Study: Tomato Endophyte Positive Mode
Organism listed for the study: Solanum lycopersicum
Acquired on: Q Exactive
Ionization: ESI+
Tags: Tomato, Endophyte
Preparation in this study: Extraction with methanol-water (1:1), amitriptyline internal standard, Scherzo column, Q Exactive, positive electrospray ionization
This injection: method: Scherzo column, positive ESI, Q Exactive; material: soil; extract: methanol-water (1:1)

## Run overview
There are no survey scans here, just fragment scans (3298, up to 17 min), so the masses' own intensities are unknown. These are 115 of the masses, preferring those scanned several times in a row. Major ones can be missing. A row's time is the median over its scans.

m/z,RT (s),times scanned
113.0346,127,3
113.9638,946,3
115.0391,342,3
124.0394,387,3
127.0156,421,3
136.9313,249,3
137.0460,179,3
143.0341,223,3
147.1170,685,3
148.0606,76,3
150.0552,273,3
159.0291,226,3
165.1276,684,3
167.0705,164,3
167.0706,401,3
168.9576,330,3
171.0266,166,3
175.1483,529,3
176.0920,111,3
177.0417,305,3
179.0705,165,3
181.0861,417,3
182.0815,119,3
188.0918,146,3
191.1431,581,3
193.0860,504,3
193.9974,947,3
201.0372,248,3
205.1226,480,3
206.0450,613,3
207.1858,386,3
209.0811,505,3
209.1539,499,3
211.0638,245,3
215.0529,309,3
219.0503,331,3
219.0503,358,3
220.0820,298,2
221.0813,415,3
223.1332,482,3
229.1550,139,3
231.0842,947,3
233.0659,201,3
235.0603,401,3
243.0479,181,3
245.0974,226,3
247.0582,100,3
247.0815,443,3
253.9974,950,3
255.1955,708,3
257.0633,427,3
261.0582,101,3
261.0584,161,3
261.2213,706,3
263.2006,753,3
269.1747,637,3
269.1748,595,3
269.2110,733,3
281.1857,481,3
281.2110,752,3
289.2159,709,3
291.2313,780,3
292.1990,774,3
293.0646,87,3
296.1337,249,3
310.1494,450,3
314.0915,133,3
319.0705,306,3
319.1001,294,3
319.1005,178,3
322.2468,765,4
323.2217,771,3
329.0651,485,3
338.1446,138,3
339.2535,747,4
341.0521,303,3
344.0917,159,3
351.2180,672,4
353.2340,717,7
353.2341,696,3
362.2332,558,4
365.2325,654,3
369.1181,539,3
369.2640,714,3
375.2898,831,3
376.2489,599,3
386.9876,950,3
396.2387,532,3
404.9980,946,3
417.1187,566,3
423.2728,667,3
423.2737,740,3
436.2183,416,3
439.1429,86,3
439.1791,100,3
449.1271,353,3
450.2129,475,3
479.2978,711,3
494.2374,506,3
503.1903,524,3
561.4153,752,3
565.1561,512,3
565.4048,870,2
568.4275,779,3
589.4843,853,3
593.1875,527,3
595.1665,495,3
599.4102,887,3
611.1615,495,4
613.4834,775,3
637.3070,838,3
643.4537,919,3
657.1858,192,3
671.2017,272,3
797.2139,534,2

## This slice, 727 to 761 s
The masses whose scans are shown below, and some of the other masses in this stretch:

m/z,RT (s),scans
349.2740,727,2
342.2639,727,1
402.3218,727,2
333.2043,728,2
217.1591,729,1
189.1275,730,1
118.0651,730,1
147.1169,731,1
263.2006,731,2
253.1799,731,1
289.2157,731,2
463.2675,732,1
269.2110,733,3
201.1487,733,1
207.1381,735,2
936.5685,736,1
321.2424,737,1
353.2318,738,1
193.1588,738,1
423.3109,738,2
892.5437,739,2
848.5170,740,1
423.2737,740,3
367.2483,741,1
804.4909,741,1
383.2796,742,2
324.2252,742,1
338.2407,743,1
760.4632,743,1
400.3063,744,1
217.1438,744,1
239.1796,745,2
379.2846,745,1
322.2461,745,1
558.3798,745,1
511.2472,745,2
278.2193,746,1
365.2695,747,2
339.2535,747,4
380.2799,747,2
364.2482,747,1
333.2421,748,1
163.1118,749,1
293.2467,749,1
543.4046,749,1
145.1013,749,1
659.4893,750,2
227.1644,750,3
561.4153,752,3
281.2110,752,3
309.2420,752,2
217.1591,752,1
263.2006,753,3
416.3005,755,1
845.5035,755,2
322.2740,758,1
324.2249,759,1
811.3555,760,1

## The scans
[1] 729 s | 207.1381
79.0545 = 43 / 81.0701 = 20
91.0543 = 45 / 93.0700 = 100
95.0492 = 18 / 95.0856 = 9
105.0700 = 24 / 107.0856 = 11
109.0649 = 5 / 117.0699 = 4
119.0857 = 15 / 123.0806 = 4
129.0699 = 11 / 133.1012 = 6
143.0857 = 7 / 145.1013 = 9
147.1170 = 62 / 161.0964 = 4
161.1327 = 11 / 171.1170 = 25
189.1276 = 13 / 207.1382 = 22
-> Composition C13H19O2+; not identified further. Estimated probability 1.00.
Peak assignments:
  79.0545 = C6H7+
  81.0701 = C6H9+
  91.0543 = C7H7+
  93.0700 = C7H9+
  95.0492 = C6H7O+
  95.0856 = C7H11+
  105.0700 = C8H9+
  107.0856 = C8H11+
  109.0649 = C7H9O+ (C6H10O lost)
  117.0699 = C9H9+ (C4H10O2 lost)
  119.0857 = C9H11+ (C4H8O2 lost)
  123.0806 = C8H11O+ (C5H8O lost)
  129.0699 = C10H9+
  133.1012 = C10H13+ (C3H6O2 lost)
  143.0857 = C11H11+
  145.1013 = C11H13+ (C2H6O2 lost)
  147.1170 = C11H15+ (C2H4O2 lost)
  161.0964 = C11H13O+ (C2H6O lost)
  161.1327 = C12H17+ (CH2O2 lost)
  171.1170 = C13H15+ (2 H2O lost)
  189.1276 = C13H17O+ (H2O lost)
  207.1382 = C13H19O2+ (precursor)

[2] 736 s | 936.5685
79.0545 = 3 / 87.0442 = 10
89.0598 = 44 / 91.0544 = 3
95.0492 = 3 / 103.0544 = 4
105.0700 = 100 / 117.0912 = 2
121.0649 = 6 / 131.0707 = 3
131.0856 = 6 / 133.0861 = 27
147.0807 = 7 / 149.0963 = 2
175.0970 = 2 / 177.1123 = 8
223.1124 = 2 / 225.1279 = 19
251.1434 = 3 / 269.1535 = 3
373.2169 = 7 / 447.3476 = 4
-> Ion formula probably C50H82NO15+. Estimated probability 0.53.
Peak assignments:
  87.0442 = C4H7O2+
  89.0598 = C4H9O2+
  105.0700 = C8H9+
  121.0649 = C8H9O+
  131.0856 = C10H11+
  133.0861 = C6H13O3+
  147.0807 = C10H11O+
  177.1123 = C8H17O4+
  225.1279 = C16H17O+
  373.2169 = C26H29O2+

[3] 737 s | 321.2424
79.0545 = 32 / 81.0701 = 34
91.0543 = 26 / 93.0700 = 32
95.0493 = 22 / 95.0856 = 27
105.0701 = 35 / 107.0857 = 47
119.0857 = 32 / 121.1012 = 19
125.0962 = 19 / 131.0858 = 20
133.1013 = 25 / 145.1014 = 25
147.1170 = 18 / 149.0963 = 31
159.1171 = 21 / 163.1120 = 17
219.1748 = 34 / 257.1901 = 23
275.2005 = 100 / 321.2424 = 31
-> A weak lead: FA 18:4;O ethyl ester, C20H32O3, [M+H]+. Estimated probability 0.69.
Peak assignments:
  79.0545 = C6H7+
  81.0701 = C6H9+
  91.0543 = C7H7+
  93.0700 = C7H9+
  95.0493 = C6H7O+
  95.0856 = C7H11+
  105.0701 = C8H9+
  107.0857 = C8H11+
  119.0857 = C9H11+
  121.1012 = C9H13+
  125.0962 = C8H13O+
  131.0858 = C10H11+
  133.1013 = C10H13+
  145.1014 = C11H13+
  147.1170 = C11H15+
  149.0963 = C10H13O+
  159.1171 = C12H15+
  163.1120 = C11H15O+
  219.1748 = C15H23O+
  257.1901 = C18H25O+
  275.2005 = C18H27O2+ (C2H6O lost)
  321.2424 = C20H33O3+ (precursor)

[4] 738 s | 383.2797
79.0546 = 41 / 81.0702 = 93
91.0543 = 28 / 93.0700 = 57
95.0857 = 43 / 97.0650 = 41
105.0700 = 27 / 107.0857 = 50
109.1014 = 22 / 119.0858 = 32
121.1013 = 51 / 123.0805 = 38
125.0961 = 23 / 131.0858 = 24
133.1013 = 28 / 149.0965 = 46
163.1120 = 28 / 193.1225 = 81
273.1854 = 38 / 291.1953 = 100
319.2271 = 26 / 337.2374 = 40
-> Likely formula C22H38O5 ([M+H]+, ion C22H39O5+). Estimated probability 0.77.
Peak assignments:
  79.0546 = C6H7+
  81.0702 = C6H9+
  91.0543 = C7H7+
  93.0700 = C7H9+
  95.0857 = C7H11+
  97.0650 = C6H9O+
  105.0700 = C8H9+
  107.0857 = C8H11+
  109.1014 = C8H13+
  119.0858 = C9H11+
  121.1013 = C9H13+
  123.0805 = C8H11O+
  125.0961 = C8H13O+
  131.0858 = C10H11+
  133.1013 = C10H13+
  149.0965 = C10H13O+
  163.1120 = C11H15O+
  193.1225 = C12H17O2+
  319.2271 = C20H31O3+
  337.2374 = C20H33O4+ (C2H6O lost)

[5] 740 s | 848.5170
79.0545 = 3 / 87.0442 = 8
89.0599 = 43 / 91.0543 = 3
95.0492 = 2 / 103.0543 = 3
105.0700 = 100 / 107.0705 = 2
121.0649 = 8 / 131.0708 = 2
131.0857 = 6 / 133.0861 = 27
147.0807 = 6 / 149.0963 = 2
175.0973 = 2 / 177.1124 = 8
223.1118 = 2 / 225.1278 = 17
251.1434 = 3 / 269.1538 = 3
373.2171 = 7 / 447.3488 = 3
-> Ion formula probably C46H74NO13+. Estimated probability 0.56.
Peak assignments:
  87.0442 = C4H7O2+
  105.0700 = C8H9+
  121.0649 = C8H9O+
  131.0857 = C10H11+
  147.0807 = C10H11O+
  225.1278 = C16H17O+
  373.2171 = C26H29O2+

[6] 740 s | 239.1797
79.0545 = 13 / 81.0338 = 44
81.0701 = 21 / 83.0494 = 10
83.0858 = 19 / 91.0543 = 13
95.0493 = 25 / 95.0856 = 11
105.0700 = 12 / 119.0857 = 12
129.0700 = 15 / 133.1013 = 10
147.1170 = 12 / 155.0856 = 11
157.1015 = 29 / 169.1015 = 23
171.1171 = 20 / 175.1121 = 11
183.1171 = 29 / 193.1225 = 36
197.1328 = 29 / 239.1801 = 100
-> Composition C18H23+; not identified further. Estimated probability 0.96.
Peak assignments:
  79.0545 = C6H7+
  81.0701 = C6H9+
  83.0858 = C6H11+
  91.0543 = C7H7+
  95.0856 = C7H11+
  105.0700 = C8H9+
  119.0857 = C9H11+
  129.0700 = C10H9+
  133.1013 = C10H13+
  147.1170 = C11H15+ (C7H8 lost)
  155.0856 = C12H11+ (C6H12 lost)
  157.1015 = C12H13+ (C6H10 lost)
  169.1015 = C13H13+ (C5H10 lost)
  171.1171 = C13H15+ (C5H8 lost)
  183.1171 = C14H15+ (C4H8 lost)
  197.1328 = C15H17+ (C3H6 lost)
  239.1801 = C18H23+ (precursor)

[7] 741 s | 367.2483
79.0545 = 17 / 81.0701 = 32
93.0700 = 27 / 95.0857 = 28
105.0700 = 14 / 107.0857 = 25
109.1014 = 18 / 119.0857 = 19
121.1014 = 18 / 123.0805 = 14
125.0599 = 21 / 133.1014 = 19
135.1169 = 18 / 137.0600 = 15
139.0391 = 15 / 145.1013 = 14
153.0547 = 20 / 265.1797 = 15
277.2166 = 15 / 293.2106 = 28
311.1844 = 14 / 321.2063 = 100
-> Likely formula C21H34O5 ([M+H]+, ion C21H35O5+). Estimated probability 0.77.
Peak assignments:
  79.0545 = C6H7+
  81.0701 = C6H9+
  93.0700 = C7H9+
  95.0857 = C7H11+
  105.0700 = C8H9+
  107.0857 = C8H11+
  109.1014 = C8H13+
  119.0857 = C9H11+
  121.1014 = C9H13+
  123.0805 = C8H11O+
  125.0599 = C7H9O2+
  133.1014 = C10H13+
  135.1169 = C10H15+
  137.0600 = C8H9O2+
  139.0391 = C7H7O3+
  145.1013 = C11H13+
  153.0547 = C8H9O3+
  265.1797 = C16H25O3+
  277.2166 = C18H29O2+ (C3H6O3 lost)
  293.2106 = C18H29O3+ (C3H6O2 lost)
  311.1844 = C17H27O5+ (C4H8 lost)
  321.2063 = C19H29O4+ (C2H6O lost)

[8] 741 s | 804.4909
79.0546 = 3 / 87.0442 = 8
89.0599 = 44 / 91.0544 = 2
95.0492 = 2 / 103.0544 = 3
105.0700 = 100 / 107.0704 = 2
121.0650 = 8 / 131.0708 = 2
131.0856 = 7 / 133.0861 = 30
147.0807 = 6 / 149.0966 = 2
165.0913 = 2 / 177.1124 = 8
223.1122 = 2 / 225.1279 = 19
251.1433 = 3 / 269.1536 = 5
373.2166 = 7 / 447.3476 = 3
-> Likely formula C44H66O12 ([M+NH4]+, ion C44H70NO12+). Estimated probability 0.71.
Peak assignments:
  87.0442 = C4H7O2+
  105.0700 = C8H9+
  121.0650 = C8H9O+
  131.0856 = C10H11+
  147.0807 = C10H11O+
  225.1279 = C16H17O+
  269.1536 = C18H21O2+
  373.2166 = C26H29O2+

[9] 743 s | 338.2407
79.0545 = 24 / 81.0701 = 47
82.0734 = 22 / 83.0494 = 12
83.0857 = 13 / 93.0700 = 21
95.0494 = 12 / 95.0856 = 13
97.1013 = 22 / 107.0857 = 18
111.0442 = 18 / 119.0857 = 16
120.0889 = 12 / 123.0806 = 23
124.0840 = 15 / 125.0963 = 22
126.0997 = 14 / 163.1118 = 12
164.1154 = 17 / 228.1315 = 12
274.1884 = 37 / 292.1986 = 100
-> Composition C20H33O4+; not identified further. What was isolated is the M+1 isotope of that ion. Estimated probability 0.92.

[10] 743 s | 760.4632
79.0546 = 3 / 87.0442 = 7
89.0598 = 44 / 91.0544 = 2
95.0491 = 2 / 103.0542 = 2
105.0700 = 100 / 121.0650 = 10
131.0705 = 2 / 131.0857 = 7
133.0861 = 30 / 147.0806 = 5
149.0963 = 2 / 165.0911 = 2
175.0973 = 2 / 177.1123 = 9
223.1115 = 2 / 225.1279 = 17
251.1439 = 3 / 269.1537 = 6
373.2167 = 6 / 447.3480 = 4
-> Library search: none. No formula scored well. Low-mass fragments fit 133.0861 C6H13O3+, 131.0857 C10H11+, 121.0650 C8H9O+, 105.0700 C8H9+, 89.0598 C4H9O2+, 87.0442 C4H7O2+. Commonly read as 133.0861 (polyethylene glycol unit), 89.0598 (polyethylene glycol unit), though other structures fit.

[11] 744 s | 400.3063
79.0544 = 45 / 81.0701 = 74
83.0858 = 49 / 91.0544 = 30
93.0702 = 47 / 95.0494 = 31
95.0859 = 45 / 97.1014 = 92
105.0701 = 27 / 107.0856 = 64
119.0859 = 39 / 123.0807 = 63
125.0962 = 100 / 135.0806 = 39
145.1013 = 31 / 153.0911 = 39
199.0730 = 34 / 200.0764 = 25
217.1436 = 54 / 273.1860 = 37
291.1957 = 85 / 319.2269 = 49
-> Appears at about the same time as scan 4, and together they fit one molecule, C22H38O5, as [M+H]+ there and [M+NH4]+ here. That would make the ion C22H42NO5+.
Peak assignments:
  79.0544 = C6H7+
  81.0701 = C6H9+
  83.0858 = C6H11+
  91.0544 = C7H7+
  93.0702 = C7H9+
  95.0494 = C6H7O+
  95.0859 = C7H11+
  97.1014 = C7H13+
  105.0701 = C8H9+
  107.0856 = C8H11+
  119.0859 = C9H11+
  123.0807 = C8H11O+
  125.0962 = C8H13O+
  135.0806 = C9H11O+
  145.1013 = C11H13+
  153.0911 = C9H13O2+
  217.1436 = C11H21O4+
  319.2269 = C20H31O3+

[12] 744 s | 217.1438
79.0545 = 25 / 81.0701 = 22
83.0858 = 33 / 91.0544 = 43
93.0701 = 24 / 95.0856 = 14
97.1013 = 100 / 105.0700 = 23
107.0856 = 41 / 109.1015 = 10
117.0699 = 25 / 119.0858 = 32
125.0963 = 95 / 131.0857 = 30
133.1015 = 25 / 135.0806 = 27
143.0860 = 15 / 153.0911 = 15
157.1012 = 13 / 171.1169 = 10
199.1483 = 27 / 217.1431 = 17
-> A weak lead: MG 8:0;O, C11H22O5, [M+H-H2O]+. Estimated probability 0.68.
Peak assignments:
  79.0545 = C6H7+
  81.0701 = C6H9+
  83.0858 = C6H11+
  91.0544 = C7H7+
  93.0701 = C7H9+
  95.0856 = C7H11+
  97.1013 = C7H13+
  105.0700 = C8H9+
  107.0856 = C8H11+
  109.1015 = C8H13+
  117.0699 = C9H9+
  119.0858 = C9H11+
  125.0963 = C8H13O+ (C3H8O3 lost)
  131.0857 = C10H11+
  133.1015 = C10H13+
  135.0806 = C9H11O+
  153.0911 = C9H13O2+
  217.1431 = C11H21O4+ (precursor)

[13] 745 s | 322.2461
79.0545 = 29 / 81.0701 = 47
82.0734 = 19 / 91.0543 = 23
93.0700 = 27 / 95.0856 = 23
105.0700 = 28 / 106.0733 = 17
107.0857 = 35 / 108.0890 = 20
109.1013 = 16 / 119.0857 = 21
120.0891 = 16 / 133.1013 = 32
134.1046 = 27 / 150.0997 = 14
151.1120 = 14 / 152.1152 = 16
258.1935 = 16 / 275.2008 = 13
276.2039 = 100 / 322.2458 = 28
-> Likely formula C20H32O3 ([M+H]+, ion C20H33O3+). What was isolated is the M+1 isotope of that ion. Estimated probability 0.71.

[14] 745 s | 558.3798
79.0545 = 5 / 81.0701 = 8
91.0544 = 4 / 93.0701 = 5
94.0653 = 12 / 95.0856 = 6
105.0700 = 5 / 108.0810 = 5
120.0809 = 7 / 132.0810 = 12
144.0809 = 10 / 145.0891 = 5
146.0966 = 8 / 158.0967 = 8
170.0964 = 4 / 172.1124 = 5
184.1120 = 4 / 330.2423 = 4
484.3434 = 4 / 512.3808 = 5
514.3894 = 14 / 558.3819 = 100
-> Ion formula probably C33H52NO6+. Estimated probability 0.78.
Peak assignments:
  79.0545 = C6H7+
  81.0701 = C6H9+
  91.0544 = C7H7+
  93.0701 = C7H9+
  94.0653 = C6H8N+
  95.0856 = C7H11+
  105.0700 = C8H9+
  108.0810 = C7H10N+
  120.0809 = C8H10N+
  132.0810 = C9H10N+
  144.0809 = C10H10N+
  145.0891 = C10H11N+•
  146.0966 = C10H12N+
  158.0967 = C11H12N+
  170.0964 = C12H12N+
  172.1124 = C12H14N+
  184.1120 = C13H14N+
  330.2423 = C21H32NO2+
  484.3434 = C30H46NO4+ (C3H6O2 lost)
  514.3894 = C32H52NO4+ (CO2 lost)
  558.3819 = C33H52NO6+ (precursor)

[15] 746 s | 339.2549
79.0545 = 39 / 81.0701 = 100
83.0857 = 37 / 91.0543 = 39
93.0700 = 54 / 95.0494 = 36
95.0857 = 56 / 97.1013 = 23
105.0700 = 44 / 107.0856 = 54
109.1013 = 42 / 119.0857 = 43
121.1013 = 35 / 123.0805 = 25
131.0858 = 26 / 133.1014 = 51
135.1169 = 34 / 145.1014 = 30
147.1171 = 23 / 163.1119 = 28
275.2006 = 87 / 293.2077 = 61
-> A weak lead: FA 18:3;O2 ethyl ester, C20H34O4, [M+H]+. Estimated probability 0.50.
Peak assignments:
  79.0545 = C6H7+
  81.0701 = C6H9+
  83.0857 = C6H11+
  91.0543 = C7H7+
  93.0700 = C7H9+
  95.0494 = C6H7O+
  95.0857 = C7H11+
  97.1013 = C7H13+
  105.0700 = C8H9+
  107.0856 = C8H11+
  109.1013 = C8H13+
  119.0857 = C9H11+
  121.1013 = C9H13+
  123.0805 = C8H11O+
  131.0858 = C10H11+
  133.1014 = C10H13+
  135.1169 = C10H15+
  145.1014 = C11H13+
  147.1171 = C11H15+
  163.1119 = C11H15O+
  275.2006 = C18H27O2+

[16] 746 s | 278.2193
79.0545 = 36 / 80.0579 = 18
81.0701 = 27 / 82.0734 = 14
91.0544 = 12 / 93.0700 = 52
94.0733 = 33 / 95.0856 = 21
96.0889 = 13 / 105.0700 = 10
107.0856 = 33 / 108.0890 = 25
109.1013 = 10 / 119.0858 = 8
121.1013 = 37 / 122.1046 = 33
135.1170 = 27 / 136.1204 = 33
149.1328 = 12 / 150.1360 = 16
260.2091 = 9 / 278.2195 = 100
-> Composition C18H29O2+; not identified further. What was isolated is the M+1 isotope of that ion. Estimated probability 0.98.

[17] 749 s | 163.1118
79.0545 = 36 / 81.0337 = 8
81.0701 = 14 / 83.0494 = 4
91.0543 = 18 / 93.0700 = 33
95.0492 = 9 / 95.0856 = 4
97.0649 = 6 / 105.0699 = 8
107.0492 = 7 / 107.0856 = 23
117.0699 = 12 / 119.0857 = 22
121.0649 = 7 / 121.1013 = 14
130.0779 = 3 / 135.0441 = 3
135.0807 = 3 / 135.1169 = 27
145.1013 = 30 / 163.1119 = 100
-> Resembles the [M+H-H2O]+ spectrum of 3-(2-methylpropyl)-3a,4,5,6-tetrahydro-2-benzofuran-1(3h)-one (CC(C)CC1OC(=O)C2=CCCCC21, m/z 177.1274); the precursor differs by -CH2. That gives C11H15O+. The formula is firmer than the structure.
Peak assignments:
  79.0545 = C6H7+ (C5H8O lost)
  81.0337 = C5H5O+ (C6H10 lost)
  81.0701 = C6H9+ (C5H6O lost)
  83.0494 = C5H7O+ (C6H8 lost)
  91.0543 = C7H7+ (C4H8O lost)
  93.0700 = C7H9+ (C4H6O lost)
  95.0492 = C6H7O+ (C5H8 lost)
  95.0856 = C7H11+ (C4H4O lost)
  97.0649 = C6H9O+ (C5H6 lost)
  105.0699 = C8H9+ (C3H6O lost)
  107.0492 = C7H7O+ (C4H8 lost)
  107.0856 = C8H11+ (C3H4O lost)
  117.0699 = C9H9+ (C2H6O lost)
  119.0857 = C9H11+ (C2H4O lost)
  121.0649 = C8H9O+ (C3H6 lost)
  121.1013 = C9H13+ (C2H2O lost)
  135.0807 = C9H11O+ (C2H4 lost)
  135.1169 = C10H15+ (CO lost)
  145.1013 = C11H13+ (H2O lost)
  163.1119 = C11H15O+ (precursor)

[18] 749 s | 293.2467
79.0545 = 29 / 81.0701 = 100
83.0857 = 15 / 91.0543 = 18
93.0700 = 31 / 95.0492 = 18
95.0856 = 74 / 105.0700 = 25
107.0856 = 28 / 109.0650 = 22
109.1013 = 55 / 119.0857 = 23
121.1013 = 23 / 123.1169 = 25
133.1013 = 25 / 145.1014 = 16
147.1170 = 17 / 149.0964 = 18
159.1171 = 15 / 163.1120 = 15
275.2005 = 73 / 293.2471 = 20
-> A weak lead: FA 18:3 methyl ester, C19H32O2, [M+H]+. Estimated probability 0.78.
Peak assignments:
  79.0545 = C6H7+
  81.0701 = C6H9+
  83.0857 = C6H11+
  91.0543 = C7H7+
  93.0700 = C7H9+
  95.0492 = C6H7O+
  95.0856 = C7H11+
  105.0700 = C8H9+
  107.0856 = C8H11+
  109.0650 = C7H9O+
  109.1013 = C8H13+
  119.0857 = C9H11+
  121.1013 = C9H13+
  123.1169 = C9H15+
  133.1013 = C10H13+
  145.1014 = C11H13+
  147.1170 = C11H15+
  149.0964 = C10H13O+
  159.1171 = C12H15+
  163.1120 = C11H15O+
  293.2471 = C19H33O2+ (precursor)

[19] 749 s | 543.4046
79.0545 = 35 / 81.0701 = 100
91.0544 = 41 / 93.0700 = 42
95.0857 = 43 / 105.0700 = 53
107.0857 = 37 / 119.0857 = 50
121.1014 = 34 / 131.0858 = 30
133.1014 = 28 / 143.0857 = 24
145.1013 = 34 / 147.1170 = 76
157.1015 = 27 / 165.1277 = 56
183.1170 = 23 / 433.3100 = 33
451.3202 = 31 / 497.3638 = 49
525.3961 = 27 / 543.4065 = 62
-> Composition C34H55O5+; not identified further. Estimated probability 0.98.
Peak assignments:
  79.0545 = C6H7+
  81.0701 = C6H9+
  91.0544 = C7H7+
  93.0700 = C7H9+
  95.0857 = C7H11+
  105.0700 = C8H9+
  107.0857 = C8H11+
  119.0857 = C9H11+
  121.1014 = C9H13+
  131.0858 = C10H11+
  133.1014 = C10H13+
  143.0857 = C11H11+
  145.1013 = C11H13+
  147.1170 = C11H15+
  157.1015 = C12H13+
  165.1277 = C11H17O+
  183.1170 = C14H15+
  497.3638 = C32H49O4+ (C2H6O lost)
  525.3961 = C34H53O4+ (H2O lost)
  543.4065 = C34H55O5+ (precursor)

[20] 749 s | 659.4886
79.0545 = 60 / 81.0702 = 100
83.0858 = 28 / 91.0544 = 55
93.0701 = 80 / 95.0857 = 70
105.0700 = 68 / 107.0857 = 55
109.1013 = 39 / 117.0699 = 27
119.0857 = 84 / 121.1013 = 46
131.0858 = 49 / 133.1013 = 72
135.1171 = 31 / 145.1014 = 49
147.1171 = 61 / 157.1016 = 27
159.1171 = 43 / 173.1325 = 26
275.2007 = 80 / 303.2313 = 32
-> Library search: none. Formula candidates: C40H67O7+ 0.82. Top candidate: [M+H]+ of C40H66O7. Assuming C40H67O7+: assigned product ions: 303.2313 C20H31O2+, 275.2007 C18H27O2+, 173.1325 C13H17+, 159.1171 C12H15+, 157.1016 C12H13+, 147.1171 C11H15+, 145.1014 C11H13+, 135.1171 C10H15+, 133.1013 C10H13+, 131.0858 C10H11+, 121.1013 C9H13+, 119.0857 C9H11+, 117.0699 C9H9+, 109.1013 C8H13+, 107.0857 C8H11+, 105.0700 C8H9+, 95.0857 C7H11+, 93.0701 C7H9+, 91.0544 C7H7+, 83.0858 C6H11+, 81.0702 C6H9+, 79.0545 C6H7+.

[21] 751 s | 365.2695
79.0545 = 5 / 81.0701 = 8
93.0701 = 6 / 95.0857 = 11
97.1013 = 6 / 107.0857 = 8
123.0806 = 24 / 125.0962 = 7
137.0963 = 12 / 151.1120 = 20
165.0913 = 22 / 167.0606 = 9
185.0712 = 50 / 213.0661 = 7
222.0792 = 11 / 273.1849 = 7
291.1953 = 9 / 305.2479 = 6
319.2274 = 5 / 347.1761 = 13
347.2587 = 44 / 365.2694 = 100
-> This mass peaks at the same time as that of scan 4, and together they fit one molecule, C22H38O5, as [M+H]+ there and [M+H-H2O]+ here. The ion is then C22H37O4+.
Ranked candidates for C22H38O5 [M+H-H2O]+:
  misoprostol, CCCCC(C)(O)CC=CC1C(O)CC(=O)C1CCCCCCC(=O)OC: 16%
  none of these: 84%
Peak assignments:
  79.0545 = C6H7+
  81.0701 = C6H9+
  93.0701 = C7H9+
  95.0857 = C7H11+
  97.1013 = C7H13+
  107.0857 = C8H11+
  123.0806 = C8H11O+
  125.0962 = C8H13O+
  137.0963 = C9H13O+
  151.1120 = C10H15O+
  165.0913 = C10H13O2+
  291.1953 = C18H27O3+ (C4H10O lost)
  305.2479 = C20H33O2+ (C2H4O2 lost)
  319.2274 = C20H31O3+ (C2H6O lost)
  347.2587 = C22H35O3+ (H2O lost)
  365.2694 = C22H37O4+ (precursor)

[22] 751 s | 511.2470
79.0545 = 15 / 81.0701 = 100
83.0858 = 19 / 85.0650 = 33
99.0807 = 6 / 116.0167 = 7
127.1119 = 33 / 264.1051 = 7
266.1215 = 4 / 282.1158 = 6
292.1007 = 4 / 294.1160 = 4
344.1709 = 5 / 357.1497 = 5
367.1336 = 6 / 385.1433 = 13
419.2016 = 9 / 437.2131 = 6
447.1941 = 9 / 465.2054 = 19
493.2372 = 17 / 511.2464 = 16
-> Ion formula probably C25H39N2O7S+. A better scan would help confirm this. Estimated probability 0.67.
Peak assignments:
  79.0545 = C6H7+
  81.0701 = C6H9+
  83.0858 = C6H11+
  85.0650 = C5H9O+
  99.0807 = C6H11O+
  116.0167 = C4H6NOS+
  127.1119 = C8H15O+
  264.1051 = C14H18NO2S+
  266.1215 = C14H20NO2S+
  282.1158 = C14H20NO3S+
  292.1007 = C15H18NO3S+
  294.1160 = C15H20NO3S+
  344.1709 = C16H26NO7+
  357.1497 = C16H25N2O5S+
  367.1336 = C17H23N2O5S+
  385.1433 = C17H25N2O6S+
  419.2016 = C22H31N2O4S+ (C3H8O3 lost)
  437.2131 = C22H33N2O5S+ (C3H6O2 lost)
  447.1941 = C23H31N2O5S+
  465.2054 = C23H33N2O6S+ (C2H6O lost)
  493.2372 = C25H37N2O6S+ (H2O lost)
  511.2464 = C25H39N2O7S+ (precursor)

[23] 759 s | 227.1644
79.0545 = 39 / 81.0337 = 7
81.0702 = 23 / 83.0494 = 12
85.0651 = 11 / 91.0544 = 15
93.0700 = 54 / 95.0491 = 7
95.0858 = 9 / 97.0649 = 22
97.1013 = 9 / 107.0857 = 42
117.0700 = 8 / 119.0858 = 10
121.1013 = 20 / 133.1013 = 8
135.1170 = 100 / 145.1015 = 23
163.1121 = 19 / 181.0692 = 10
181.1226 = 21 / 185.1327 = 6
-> A weak lead: FA 11:2;O ethyl ester, C13H22O3, [M+H]+. Estimated probability 0.56.
Peak assignments:
  79.0545 = C6H7+
  81.0337 = C5H5O+
  81.0702 = C6H9+
  83.0494 = C5H7O+
  85.0651 = C5H9O+
  91.0544 = C7H7+
  93.0700 = C7H9+
  95.0491 = C6H7O+
  95.0858 = C7H11+
  97.0649 = C6H9O+
  97.1013 = C7H13+
  107.0857 = C8H11+
  117.0700 = C9H9+
  119.0858 = C9H11+
  121.1013 = C9H13+
  133.1013 = C10H13+
  135.1170 = C10H15+ (C3H8O3 lost)
  145.1015 = C11H13+
  163.1121 = C11H15O+
  181.1226 = C11H17O2+ (C2H6O lost)

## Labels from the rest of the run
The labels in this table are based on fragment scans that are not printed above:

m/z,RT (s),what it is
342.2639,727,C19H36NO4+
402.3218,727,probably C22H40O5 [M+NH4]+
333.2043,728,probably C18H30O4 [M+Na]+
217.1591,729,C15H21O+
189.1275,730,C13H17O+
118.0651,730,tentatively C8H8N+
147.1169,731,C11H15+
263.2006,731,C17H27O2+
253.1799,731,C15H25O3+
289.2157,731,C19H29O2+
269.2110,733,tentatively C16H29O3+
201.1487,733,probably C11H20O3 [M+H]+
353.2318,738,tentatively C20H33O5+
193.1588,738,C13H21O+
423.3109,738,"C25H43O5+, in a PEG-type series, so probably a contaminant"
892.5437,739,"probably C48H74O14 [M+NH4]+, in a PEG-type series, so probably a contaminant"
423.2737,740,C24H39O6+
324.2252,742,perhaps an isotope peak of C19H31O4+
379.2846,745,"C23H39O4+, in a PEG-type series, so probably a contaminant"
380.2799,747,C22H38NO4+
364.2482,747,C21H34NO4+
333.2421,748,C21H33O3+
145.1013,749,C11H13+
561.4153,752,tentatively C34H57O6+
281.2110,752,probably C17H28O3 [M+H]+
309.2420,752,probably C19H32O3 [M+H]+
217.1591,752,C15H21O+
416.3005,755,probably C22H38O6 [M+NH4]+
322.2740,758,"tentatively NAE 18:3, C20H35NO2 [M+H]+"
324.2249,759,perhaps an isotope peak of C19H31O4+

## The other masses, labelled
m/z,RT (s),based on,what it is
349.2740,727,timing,probably [M+H-2H2O]+ of the molecule that gives 402.3218 (C22H40O5)
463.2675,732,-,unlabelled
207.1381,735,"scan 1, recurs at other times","C13H19O2+ (perhaps background, or a peak's tail)"
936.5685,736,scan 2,"tentatively C50H82NO15+, in a PEG-type series, so probably a contaminant"
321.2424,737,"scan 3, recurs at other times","tentatively FA 18:4;O ethyl ester, C20H32O3 [M+H]+ (perhaps background, or a peak's tail)"
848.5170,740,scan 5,"tentatively C46H74NO13+, in a PEG-type series, so probably a contaminant"
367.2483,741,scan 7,probably C21H34O5 [M+H]+
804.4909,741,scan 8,"probably C44H66O12 [M+NH4]+, in a PEG-type series, so probably a contaminant"
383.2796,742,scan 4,probably C22H38O5 [M+H]+
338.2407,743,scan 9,perhaps an isotope peak of C20H33O4+
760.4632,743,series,"likely a PEG-type polymer or detergent, one of a series 44.026 Da apart in neutral mass"
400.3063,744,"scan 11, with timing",probably [M+NH4]+ of the molecule that gives 383.2796 (C22H38O5)
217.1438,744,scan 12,"tentatively MG 8:0;O, C11H22O5 [M+H-H2O]+"
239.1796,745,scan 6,C18H23+
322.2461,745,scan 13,perhaps an isotope peak of C20H33O3+
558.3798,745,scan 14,tentatively C33H52NO6+
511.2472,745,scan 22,tentatively C25H39N2O7S+
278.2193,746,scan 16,perhaps an isotope peak of C18H29O2+
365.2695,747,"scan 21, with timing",probably [M+H-H2O]+ of the molecule that gives 383.2796 (C22H38O5)
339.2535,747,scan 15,"tentatively FA 18:3;O2 ethyl ester, C20H34O4 [M+H]+"
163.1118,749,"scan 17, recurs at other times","C11H15O+ (perhaps background, or a peak's tail)"
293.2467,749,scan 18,"tentatively FA 18:3 methyl ester, C19H32O2 [M+H]+"
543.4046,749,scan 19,C34H55O5+
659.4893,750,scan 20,unlabelled
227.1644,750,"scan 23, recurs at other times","tentatively FA 11:2;O ethyl ester, C13H22O3 [M+H]+ (perhaps background, or a peak's tail)"
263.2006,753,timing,probably [M+H-H2O]+ of the molecule that gives 281.2110 (C17H28O3)
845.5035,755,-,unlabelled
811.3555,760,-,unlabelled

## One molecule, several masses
- At 727 s, 2 masses probably come from one molecule, C22H40O5: 402.3218 [M+NH4]+ and 349.2740 [M+H-2H2O]+.
- At 742 s, 3 masses probably come from one molecule, C22H38O5: 383.2796 [M+H]+, 400.3063 [M+NH4]+ and 365.2695 [M+H-H2O]+.
- At 752 s, 2 masses probably come from one molecule, C17H28O3: 281.2110 [M+H]+ and 263.2006 [M+H-H2O]+.